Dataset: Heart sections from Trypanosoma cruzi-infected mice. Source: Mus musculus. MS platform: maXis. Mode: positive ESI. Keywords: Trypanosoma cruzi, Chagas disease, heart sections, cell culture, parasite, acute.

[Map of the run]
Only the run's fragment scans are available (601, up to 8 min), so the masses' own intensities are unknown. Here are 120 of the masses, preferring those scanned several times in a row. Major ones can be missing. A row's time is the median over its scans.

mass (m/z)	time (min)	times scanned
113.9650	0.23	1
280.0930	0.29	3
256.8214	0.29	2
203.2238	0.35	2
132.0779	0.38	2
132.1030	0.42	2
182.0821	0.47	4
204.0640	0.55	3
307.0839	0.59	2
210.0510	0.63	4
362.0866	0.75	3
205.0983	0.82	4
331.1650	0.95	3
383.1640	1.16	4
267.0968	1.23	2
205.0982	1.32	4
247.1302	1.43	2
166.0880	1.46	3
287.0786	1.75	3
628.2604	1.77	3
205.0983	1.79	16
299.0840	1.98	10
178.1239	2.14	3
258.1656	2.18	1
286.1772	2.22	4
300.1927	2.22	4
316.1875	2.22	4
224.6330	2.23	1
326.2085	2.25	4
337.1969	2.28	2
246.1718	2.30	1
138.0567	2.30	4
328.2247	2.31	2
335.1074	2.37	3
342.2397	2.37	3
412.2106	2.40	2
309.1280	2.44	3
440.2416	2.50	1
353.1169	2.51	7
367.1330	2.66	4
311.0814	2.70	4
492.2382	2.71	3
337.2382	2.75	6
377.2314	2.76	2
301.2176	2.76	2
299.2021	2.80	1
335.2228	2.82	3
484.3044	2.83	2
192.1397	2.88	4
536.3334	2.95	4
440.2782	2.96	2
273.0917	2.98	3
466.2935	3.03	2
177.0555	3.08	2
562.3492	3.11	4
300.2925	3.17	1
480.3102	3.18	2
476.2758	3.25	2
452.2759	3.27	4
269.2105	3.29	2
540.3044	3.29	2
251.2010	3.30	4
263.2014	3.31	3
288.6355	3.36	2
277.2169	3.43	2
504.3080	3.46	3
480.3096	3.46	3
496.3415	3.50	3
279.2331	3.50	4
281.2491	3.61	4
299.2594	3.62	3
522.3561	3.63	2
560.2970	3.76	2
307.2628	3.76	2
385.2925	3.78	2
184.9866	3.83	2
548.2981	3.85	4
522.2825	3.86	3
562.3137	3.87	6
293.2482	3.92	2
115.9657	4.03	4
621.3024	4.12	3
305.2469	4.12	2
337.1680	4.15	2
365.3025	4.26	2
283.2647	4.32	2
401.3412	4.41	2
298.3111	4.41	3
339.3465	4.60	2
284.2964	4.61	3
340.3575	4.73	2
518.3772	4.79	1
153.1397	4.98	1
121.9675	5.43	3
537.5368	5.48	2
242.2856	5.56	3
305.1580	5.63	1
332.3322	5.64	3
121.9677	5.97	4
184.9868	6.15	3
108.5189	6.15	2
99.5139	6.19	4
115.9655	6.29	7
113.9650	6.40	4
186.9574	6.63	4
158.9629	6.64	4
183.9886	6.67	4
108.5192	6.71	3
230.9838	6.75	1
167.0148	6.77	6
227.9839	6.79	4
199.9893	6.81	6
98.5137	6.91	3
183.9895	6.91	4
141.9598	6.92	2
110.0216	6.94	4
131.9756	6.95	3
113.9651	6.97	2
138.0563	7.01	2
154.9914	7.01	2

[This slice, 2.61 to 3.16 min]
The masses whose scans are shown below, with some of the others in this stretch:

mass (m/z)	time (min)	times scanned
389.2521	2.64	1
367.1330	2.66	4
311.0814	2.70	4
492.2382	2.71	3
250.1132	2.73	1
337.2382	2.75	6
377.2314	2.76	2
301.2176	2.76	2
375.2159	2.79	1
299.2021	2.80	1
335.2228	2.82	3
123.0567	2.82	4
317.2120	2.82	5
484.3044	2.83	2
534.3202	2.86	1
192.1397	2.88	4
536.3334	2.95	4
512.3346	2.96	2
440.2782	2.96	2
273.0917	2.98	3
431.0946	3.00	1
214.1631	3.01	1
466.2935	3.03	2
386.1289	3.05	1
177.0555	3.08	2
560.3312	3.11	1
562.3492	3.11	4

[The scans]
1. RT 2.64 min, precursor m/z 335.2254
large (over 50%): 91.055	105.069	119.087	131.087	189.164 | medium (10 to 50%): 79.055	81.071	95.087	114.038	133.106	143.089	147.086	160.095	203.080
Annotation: Tentative composition C20H31O4+. Confidence 0.66.
Peaks: 79.055: C6H7+ | 81.071: C6H9+ | 91.055: C7H7+ | 95.087: C7H11+ | 105.069: C8H9+ | 119.087: C9H11+ | 131.087: C10H11+ | 189.164: C14H21+

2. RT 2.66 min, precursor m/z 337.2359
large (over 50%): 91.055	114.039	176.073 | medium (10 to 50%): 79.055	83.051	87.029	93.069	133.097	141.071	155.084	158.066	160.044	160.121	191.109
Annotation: Composition C20H33O4+; not identified further. This scan alone may not settle the call. Much of the strong signal is not assigned to this ion.

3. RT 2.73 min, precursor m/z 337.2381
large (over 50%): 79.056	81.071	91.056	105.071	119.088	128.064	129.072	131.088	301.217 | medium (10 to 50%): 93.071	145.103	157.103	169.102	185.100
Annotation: [M+H-H2O]+ of C20H34O5; best candidate, uncertain: dinoprost, CCCCCC(O)C=CC1C(O)CC(O)C1CC=CCCCC(=O)O. Confidence 0.52.
Peaks: 79.056: C6H7+ | 81.071: C6H9+ | 91.056: C7H7+ | 93.071: C7H9+ | 105.071: C8H9+ | 119.088: C9H11+ | 129.072: C10H9+ | 131.088: C10H11+ | 145.103: C11H13+ | 157.103: C12H13+ | 169.102: C13H13+ | 301.217: C20H29O2+
Chance of each structure: dinoprost, CCCCCC(O)C=CC1C(O)CC(O)C1CC=CCCCC(=O)O as [M+H-H2O]+, p=0.52 | PGB1, CCCCCC(O)C=CC1=C(CCCCCCC(=O)O)C(=O)CC1 as [M+H]+, p=0.11 | 5-F2c-IsoP, CCCCCC=CCC1C(O)CC(O)C1C=CC(O)CCCC(=O)O as [M+H-H2O]+, p=0.05 | something else, p=0.32

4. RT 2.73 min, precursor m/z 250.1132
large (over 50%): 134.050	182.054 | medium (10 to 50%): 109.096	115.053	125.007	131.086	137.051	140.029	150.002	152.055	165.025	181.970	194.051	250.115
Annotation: Likely formula C11H15N5S ([M+H]+, ion C11H16N5S+). Confidence 0.93. Class: Imidazopyrimidines.
Peaks: 140.029: C5H6N3S+ | 152.055: C8H10NS+ | 165.025: C6H5N4S+ | 194.051: C7H8N5S+ | 250.115: C11H16N5S+ precursor
Chance of each structure for C11H15N5S [M+H]+: N-(3-methylbut-2-enyl)-2-methylsulfanyl-7H-purin-6-amine, CSc1nc(NCC=C(C)C)c2[nH]cnc2n1, p=0.34 | something else, p=0.66

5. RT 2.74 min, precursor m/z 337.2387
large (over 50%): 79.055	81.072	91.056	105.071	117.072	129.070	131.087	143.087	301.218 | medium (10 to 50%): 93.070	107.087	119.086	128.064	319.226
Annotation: [M+H-H2O]+ of C20H34O5; best candidate, uncertain: dinoprost, CCCCCC(O)C=CC1C(O)CC(O)C1CC=CCCCC(=O)O. Confidence 0.52.
Peaks: 79.055: C6H7+ | 81.072: C6H9+ | 91.056: C7H7+ | 93.070: C7H9+ | 105.071: C8H9+ | 107.087: C8H11+ | 117.072: C9H9+ | 119.086: C9H11+ | 129.070: C10H9+ | 131.087: C10H11+ | 143.087: C11H11+ | 301.218: C20H29O2+ | 319.226: C20H31O3+
Chance of each structure: dinoprost, CCCCCC(O)C=CC1C(O)CC(O)C1CC=CCCCC(=O)O as [M+H-H2O]+, p=0.52 | PGB1, CCCCCC(O)C=CC1=C(CCCCCCC(=O)O)C(=O)CC1 as [M+H]+, p=0.11 | 5-F2c-IsoP, CCCCCC=CCC1C(O)CC(O)C1C=CC(O)CCCC(=O)O as [M+H-H2O]+, p=0.05 | something else, p=0.32

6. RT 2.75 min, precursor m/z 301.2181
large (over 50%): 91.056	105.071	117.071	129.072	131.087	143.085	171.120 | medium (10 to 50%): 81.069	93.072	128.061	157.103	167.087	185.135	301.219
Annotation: Composition C20H29O2+; not identified further. Confidence 0.96.
Peaks: 81.069: C6H9+ | 91.056: C7H7+ | 93.072: C7H9+ | 105.071: C8H9+ | 117.071: C9H9+ | 129.072: C10H9+ | 131.087: C10H11+ | 143.085: C11H11+ | 157.103: C12H13+ | 171.120: C13H15+ | 185.135: C14H17+ | 301.219: C20H29O2+ precursor
Chance of each structure for C20H28O2 [M+H]+: Etynodiol, C#CC1(O)CCC2C3CCC4=CC(O)CCC4C3CCC21C, p=0.10 | something else, p=0.90

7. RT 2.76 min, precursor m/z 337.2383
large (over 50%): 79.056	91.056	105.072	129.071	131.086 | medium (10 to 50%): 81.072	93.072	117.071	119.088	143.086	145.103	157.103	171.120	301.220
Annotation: [M+H-H2O]+ of C20H34O5; best candidate, uncertain: dinoprost, CCCCCC(O)C=CC1C(O)CC(O)C1CC=CCCCC(=O)O. Confidence 0.52.
Peaks: 79.056: C6H7+ | 91.056: C7H7+ | 93.072: C7H9+ | 105.072: C8H9+ | 117.071: C9H9+ | 119.088: C9H11+ | 129.071: C10H9+ | 131.086: C10H11+ | 143.086: C11H11+ | 145.103: C11H13+ | 157.103: C12H13+ | 171.120: C13H15+ | 301.220: C20H29O2+
Chance of each structure: dinoprost, CCCCCC(O)C=CC1C(O)CC(O)C1CC=CCCCC(=O)O as [M+H-H2O]+, p=0.52 | PGB1, CCCCCC(O)C=CC1=C(CCCCCCC(=O)O)C(=O)CC1 as [M+H]+, p=0.11 | 5-F2c-IsoP, CCCCCC=CCC1C(O)CC(O)C1C=CC(O)CCCC(=O)O as [M+H-H2O]+, p=0.05 | something else, p=0.32

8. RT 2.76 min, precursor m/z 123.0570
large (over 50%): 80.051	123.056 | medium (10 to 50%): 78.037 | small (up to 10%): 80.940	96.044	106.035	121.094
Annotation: Tentative composition C6H7N2O+. This scan alone may not settle the call. Confidence 0.65.
Peaks: 80.051: C5H6N+ | 96.044: C5H6NO+ | 123.056: C6H7N2O+ precursor
Chance of each structure for C6H6N2O [M+H]+: Nicotinamide, NC(=O)c1cccnc1, p=0.24 | Isonicotinamide, NC(=O)c1ccncc1, p=0.07 | something else, p=0.69

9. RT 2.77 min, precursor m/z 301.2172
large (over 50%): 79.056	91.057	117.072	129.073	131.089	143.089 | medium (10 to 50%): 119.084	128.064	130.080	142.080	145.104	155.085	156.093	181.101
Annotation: Composition C20H29O2+; not identified further. Much of the strong signal is not assigned to this ion.

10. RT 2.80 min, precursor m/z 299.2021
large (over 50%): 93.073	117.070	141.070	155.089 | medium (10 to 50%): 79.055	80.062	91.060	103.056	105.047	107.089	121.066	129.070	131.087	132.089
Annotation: Tentative composition C20H27O2+.

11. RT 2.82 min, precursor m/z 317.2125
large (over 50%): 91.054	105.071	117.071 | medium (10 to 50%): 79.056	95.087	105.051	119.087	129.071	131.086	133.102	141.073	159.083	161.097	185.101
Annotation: Likely formula C20H28O3 ([M+H]+, ion C20H29O3+). Confidence 0.79.
Peaks: 79.056: C6H7+ | 91.054: C7H7+ | 95.087: C7H11+ | 105.071: C8H9+ | 117.071: C9H9+ | 119.087: C9H11+ | 129.071: C10H9+ | 131.086: C10H11+ | 133.102: C10H13+ | 159.083: C11H11O+ | 161.097: C11H13O+

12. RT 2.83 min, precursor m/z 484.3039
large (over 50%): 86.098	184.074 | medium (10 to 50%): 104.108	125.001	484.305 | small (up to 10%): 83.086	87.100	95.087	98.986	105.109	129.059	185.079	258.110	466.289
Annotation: Likely formula C22H46NO8P ([M+H]+, ion C22H47NO8P+). Confidence 0.86.
Peaks: 83.086: C6H11+ | 86.098: C5H12N+ | 98.986: H4O4P+ | 104.108: C5H14NO+ | 125.001: C2H6O4P+ | 184.074: C5H15NO4P+ | 258.110: C8H21NO6P+ | 484.305: C22H47NO8P+ precursor

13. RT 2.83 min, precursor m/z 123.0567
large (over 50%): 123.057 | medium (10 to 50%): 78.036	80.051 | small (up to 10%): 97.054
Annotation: [M+H]+ of C6H6N2O, probably Nicotinamide, NC(=O)c1cccnc1. Confidence 0.71.
Peaks: 78.036: C5H4N+ | 80.051: C5H6N+ | 123.057: C6H7N2O+ precursor
Chance of each structure for C6H6N2O [M+H]+: Nicotinamide, NC(=O)c1cccnc1, p=0.71 | something else, p=0.29

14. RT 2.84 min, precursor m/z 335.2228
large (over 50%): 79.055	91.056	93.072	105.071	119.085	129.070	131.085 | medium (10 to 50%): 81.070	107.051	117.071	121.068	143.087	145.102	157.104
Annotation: Composition C20H31O4+; not identified further. Confidence 1.00.
Peaks: 79.055: C6H7+ | 81.070: C6H9+ | 91.056: C7H7+ | 93.072: C7H9+ | 105.071: C8H9+ | 107.051: C7H7O+ | 117.071: C9H9+ | 119.085: C9H11+ | 129.070: C10H9+ | 131.085: C10H11+ | 143.087: C11H11+ | 145.102: C11H13+ | 157.104: C12H13+

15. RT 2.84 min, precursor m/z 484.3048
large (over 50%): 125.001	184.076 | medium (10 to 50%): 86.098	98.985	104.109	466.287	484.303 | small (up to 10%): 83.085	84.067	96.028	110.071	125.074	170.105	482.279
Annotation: Likely formula C22H46NO8P ([M+H]+, ion C22H47NO8P+). Confidence 0.83. Class: Glycerophospholipids.
Peaks: 83.085: C6H11+ | 86.098: C5H12N+ | 98.985: H4O4P+ | 104.109: C5H14NO+ | 125.001: C2H6O4P+ | 484.303: C22H47NO8P+ precursor

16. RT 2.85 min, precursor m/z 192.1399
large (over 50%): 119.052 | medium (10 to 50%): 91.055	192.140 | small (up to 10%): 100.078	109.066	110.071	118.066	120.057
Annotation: Composition C12H18NO+; not identified further. Confidence 0.95. Class: Benzene and substituted derivatives.
Peaks: 91.055: C7H7+ | 100.078: C5H10NO+ | 109.066: C7H9O+ | 118.066: C8H8N+ | 119.052: C8H7O+ | 192.140: C12H18NO+ precursor

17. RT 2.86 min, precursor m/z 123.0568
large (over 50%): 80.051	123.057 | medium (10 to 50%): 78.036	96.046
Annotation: [M+H]+ of C6H6N2O, probably Nicotinamide, NC(=O)c1cccnc1. Confidence 0.75. Class: Pyridines and derivatives. This scan alone may not settle the call.
Peaks: 78.036: C5H4N+ | 80.051: C5H6N+ | 96.046: C5H6NO+ | 123.057: C6H7N2O+ precursor
Chance of each structure for C6H6N2O [M+H]+: Nicotinamide, NC(=O)c1cccnc1, p=0.75 | something else, p=0.25

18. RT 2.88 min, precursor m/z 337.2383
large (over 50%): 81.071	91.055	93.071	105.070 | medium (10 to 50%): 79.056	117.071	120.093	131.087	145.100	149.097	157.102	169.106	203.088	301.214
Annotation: Composition C20H33O4+; not identified further. Confidence 1.00.
Peaks: 79.056: C6H7+ | 81.071: C6H9+ | 91.055: C7H7+ | 93.071: C7H9+ | 105.070: C8H9+ | 117.071: C9H9+ | 131.087: C10H11+ | 145.100: C11H13+ | 149.097: C10H13O+ | 157.102: C12H13+
Chance of each structure: PGB1, CCCCCC(O)C=CC1=C(CCCCCCC(=O)O)C(=O)CC1 as [M+H]+, p=0.20 | 13,14-dihydro-15-keto Prostaglandin D1, CCCCCC(=O)CCC1C(=O)CC(O)C1CCCCCCC(=O)O as [M+H-H2O]+, p=0.04 | something else, p=0.76

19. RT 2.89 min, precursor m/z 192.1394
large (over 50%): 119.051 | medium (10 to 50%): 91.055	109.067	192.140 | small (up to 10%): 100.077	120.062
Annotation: Composition C12H18NO+; not identified further. Confidence 1.00. Class: Benzene and substituted derivatives.
Peaks: 91.055: C7H7+ | 100.077: C5H10NO+ | 109.067: C7H9O+ | 119.051: C8H7O+ | 192.140: C12H18NO+ precursor

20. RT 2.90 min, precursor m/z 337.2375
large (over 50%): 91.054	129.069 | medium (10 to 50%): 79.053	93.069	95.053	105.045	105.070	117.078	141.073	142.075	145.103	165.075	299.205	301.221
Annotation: Composition C20H33O4+; not identified further. Confidence 0.96.
Peaks: 79.053: C6H7+ | 91.054: C7H7+ | 93.069: C7H9+ | 105.070: C8H9+ | 129.069: C10H9+ | 145.103: C11H13+ | 301.221: C20H29O2+

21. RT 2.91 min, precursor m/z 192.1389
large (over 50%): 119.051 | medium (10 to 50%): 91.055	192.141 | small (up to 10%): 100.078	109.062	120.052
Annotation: Composition C12H18NO+; not identified further. Confidence 1.00. Class: Benzene and substituted derivatives.
Peaks: 91.055: C7H7+ | 119.051: C8H7O+ | 192.141: C12H18NO+ precursor

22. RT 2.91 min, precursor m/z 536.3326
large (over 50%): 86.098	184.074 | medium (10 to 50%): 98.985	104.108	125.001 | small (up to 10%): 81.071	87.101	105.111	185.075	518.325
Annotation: Likely formula C26H50NO8P ([M+H]+, ion C26H51NO8P+). Confidence 0.99. Class: Glycerophospholipids.
Peaks: 86.098: C5H12N+ | 98.985: H4O4P+ | 104.108: C5H14NO+ | 125.001: C2H6O4P+ | 184.074: C5H15NO4P+ | 518.325: C26H49NO7P+

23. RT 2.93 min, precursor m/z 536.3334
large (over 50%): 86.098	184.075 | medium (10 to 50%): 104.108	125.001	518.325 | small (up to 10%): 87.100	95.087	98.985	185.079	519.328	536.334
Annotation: Likely formula C26H50NO8P ([M+H]+, ion C26H51NO8P+). Confidence 0.99. Class: Glycerophospholipids.
Peaks: 86.098: C5H12N+ | 98.985: H4O4P+ | 104.108: C5H14NO+ | 125.001: C2H6O4P+ | 518.325: C26H49NO7P+ | 536.334: C26H51NO8P+ precursor

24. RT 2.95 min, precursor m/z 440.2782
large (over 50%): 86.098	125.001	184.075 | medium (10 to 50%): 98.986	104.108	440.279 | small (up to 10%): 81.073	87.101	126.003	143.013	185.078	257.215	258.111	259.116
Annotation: Tentatively the lipid LPC 12:0 (C20H42NO7P, [M+H]+). This scan alone may not settle the call. Confidence 0.60.
Peaks: 86.098: C5H12N+ | 98.986: H4O4P+ | 104.108: C5H14NO+ | 125.001: C2H6O4P+ | 258.111: C8H21NO6P+ | 440.279: C20H43NO7P+ precursor

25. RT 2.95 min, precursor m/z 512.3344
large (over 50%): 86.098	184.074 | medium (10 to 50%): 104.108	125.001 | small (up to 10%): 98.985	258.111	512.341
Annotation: Tentative composition C24H51NO8P+. The call may need more than this one scan. Confidence 0.56.
Peaks: 86.098: C5H12N+ | 98.985: H4O4P+ | 104.108: C5H14NO+ | 125.001: C2H6O4P+ | 184.074: C5H15NO4P+ | 512.341: C24H51NO8P+ precursor

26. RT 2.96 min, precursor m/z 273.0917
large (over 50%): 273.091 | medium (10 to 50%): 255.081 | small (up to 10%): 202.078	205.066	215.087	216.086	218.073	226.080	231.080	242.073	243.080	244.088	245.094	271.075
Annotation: Composition C19H13O2+; not identified further. Confidence 1.00.
Peaks: 205.066: C15H9O+ | 215.087: C17H11+ | 231.080: C17H11O+ | 243.080: C18H11O+ | 255.081: C19H11O+ | 273.091: C19H13O2+ precursor

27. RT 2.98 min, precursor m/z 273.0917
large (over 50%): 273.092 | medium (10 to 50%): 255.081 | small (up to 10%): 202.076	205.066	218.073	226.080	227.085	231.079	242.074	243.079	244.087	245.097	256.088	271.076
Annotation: Composition C19H13O2+; not identified further. Confidence 1.00.
Peaks: 205.066: C15H9O+ | 243.079: C18H11O+ | 245.097: C18H13O+ | 255.081: C19H11O+ | 273.092: C19H13O2+ precursor

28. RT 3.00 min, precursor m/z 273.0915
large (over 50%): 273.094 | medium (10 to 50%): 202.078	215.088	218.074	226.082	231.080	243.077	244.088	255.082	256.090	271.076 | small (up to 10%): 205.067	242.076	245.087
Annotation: Composition C19H13O2+; not identified further. Confidence 1.00.
Peaks: 205.067: C15H9O+ | 215.088: C17H11+ | 231.080: C17H11O+ | 255.082: C19H11O+ | 273.094: C19H13O2+ precursor

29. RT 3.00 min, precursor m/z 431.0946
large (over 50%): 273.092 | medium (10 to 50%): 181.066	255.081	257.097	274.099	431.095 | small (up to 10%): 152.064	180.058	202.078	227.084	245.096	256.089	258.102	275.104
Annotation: [M+H]+ of C25H18O5S; best candidate, uncertain: O=C1C=CC(=C(c2ccc(O)cc2)c2ccccc2S(=O)(=O)Oc2ccccc2)C=C1. Confidence 0.66.
Peaks: 181.066: C13H9O+ | 245.096: C18H13O+ | 255.081: C19H11O+ | 257.097: C19H13O+ | 273.092: C19H13O2+ | 431.095: C25H19O5S+ precursor
Chance of each structure for C25H18O5S [M+H]+: O=C1C=CC(=C(c2ccc(O)cc2)c2ccccc2S(=O)(=O)Oc2ccccc2)C=C1, p=0.66 | something else, p=0.34

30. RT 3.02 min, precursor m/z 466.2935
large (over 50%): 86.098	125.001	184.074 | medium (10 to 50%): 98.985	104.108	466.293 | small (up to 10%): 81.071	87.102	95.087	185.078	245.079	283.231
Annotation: Likely formula C22H44NO7P ([M+H]+, ion C22H45NO7P+). Confidence 0.91. Class: Glycerophospholipids.
Peaks: 81.071: C6H9+ | 86.098: C5H12N+ | 98.985: H4O4P+ | 104.108: C5H14NO+ | 125.001: C2H6O4P+ | 184.074: C5H15NO4P+ | 245.079: C7H18O7P+ | 466.293: C22H45NO7P+ precursor

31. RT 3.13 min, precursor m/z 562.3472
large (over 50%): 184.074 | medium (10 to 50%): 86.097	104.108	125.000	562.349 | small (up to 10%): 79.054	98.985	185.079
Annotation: Probably PC 20:2, C28H52NO8P, as [M+H]+. Confidence 0.80.
Peaks: 86.097: C5H12N+ | 98.985: H4O4P+ | 104.108: C5H14NO+ | 125.000: C2H6O4P+ | 184.074: C5H15NO4P+ | 562.349: C28H53NO8P+ precursor

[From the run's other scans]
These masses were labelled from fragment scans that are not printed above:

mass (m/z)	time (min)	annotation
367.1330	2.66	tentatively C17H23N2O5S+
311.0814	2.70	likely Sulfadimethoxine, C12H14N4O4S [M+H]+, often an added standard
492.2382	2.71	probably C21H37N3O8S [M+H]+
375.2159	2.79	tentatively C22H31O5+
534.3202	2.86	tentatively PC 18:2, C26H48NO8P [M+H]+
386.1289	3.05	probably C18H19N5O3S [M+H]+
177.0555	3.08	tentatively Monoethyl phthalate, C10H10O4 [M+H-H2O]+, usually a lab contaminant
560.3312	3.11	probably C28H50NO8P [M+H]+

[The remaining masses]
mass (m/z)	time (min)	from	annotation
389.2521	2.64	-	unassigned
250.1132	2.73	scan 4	probably C11H15N5S [M+H]+
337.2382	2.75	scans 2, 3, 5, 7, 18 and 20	tentatively dinoprost, C20H34O5 [M+H-H2O]+
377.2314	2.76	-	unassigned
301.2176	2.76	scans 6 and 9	C20H29O2+
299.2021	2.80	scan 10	tentatively C20H27O2+
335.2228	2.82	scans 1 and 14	tentatively C20H31O4+
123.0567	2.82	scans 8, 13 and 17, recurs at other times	likely Nicotinamide, C6H6N2O [M+H]+ (perhaps background, or a peak's tail)
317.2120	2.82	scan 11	probably C20H28O3 [M+H]+
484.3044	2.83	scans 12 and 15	probably C22H46NO8P [M+H]+
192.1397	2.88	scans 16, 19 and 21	C12H18NO+
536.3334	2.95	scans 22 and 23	probably C26H50NO8P [M+H]+
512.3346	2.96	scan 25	tentatively C24H51NO8P+
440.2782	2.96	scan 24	tentatively LPC 12:0, C20H42NO7P [M+H]+, often an added standard
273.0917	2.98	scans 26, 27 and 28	C19H13O2+
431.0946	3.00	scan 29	tentatively O=C1C=CC(=C(c2ccc(O)cc2)c2ccccc2S(=O)(=O)Oc2ccccc2)C=C1, C25H18O5S [M+H]+, usually a lab contaminant
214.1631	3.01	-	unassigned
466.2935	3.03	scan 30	probably C22H44NO7P [M+H]+
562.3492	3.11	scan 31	likely PC 20:2, C28H52NO8P [M+H]+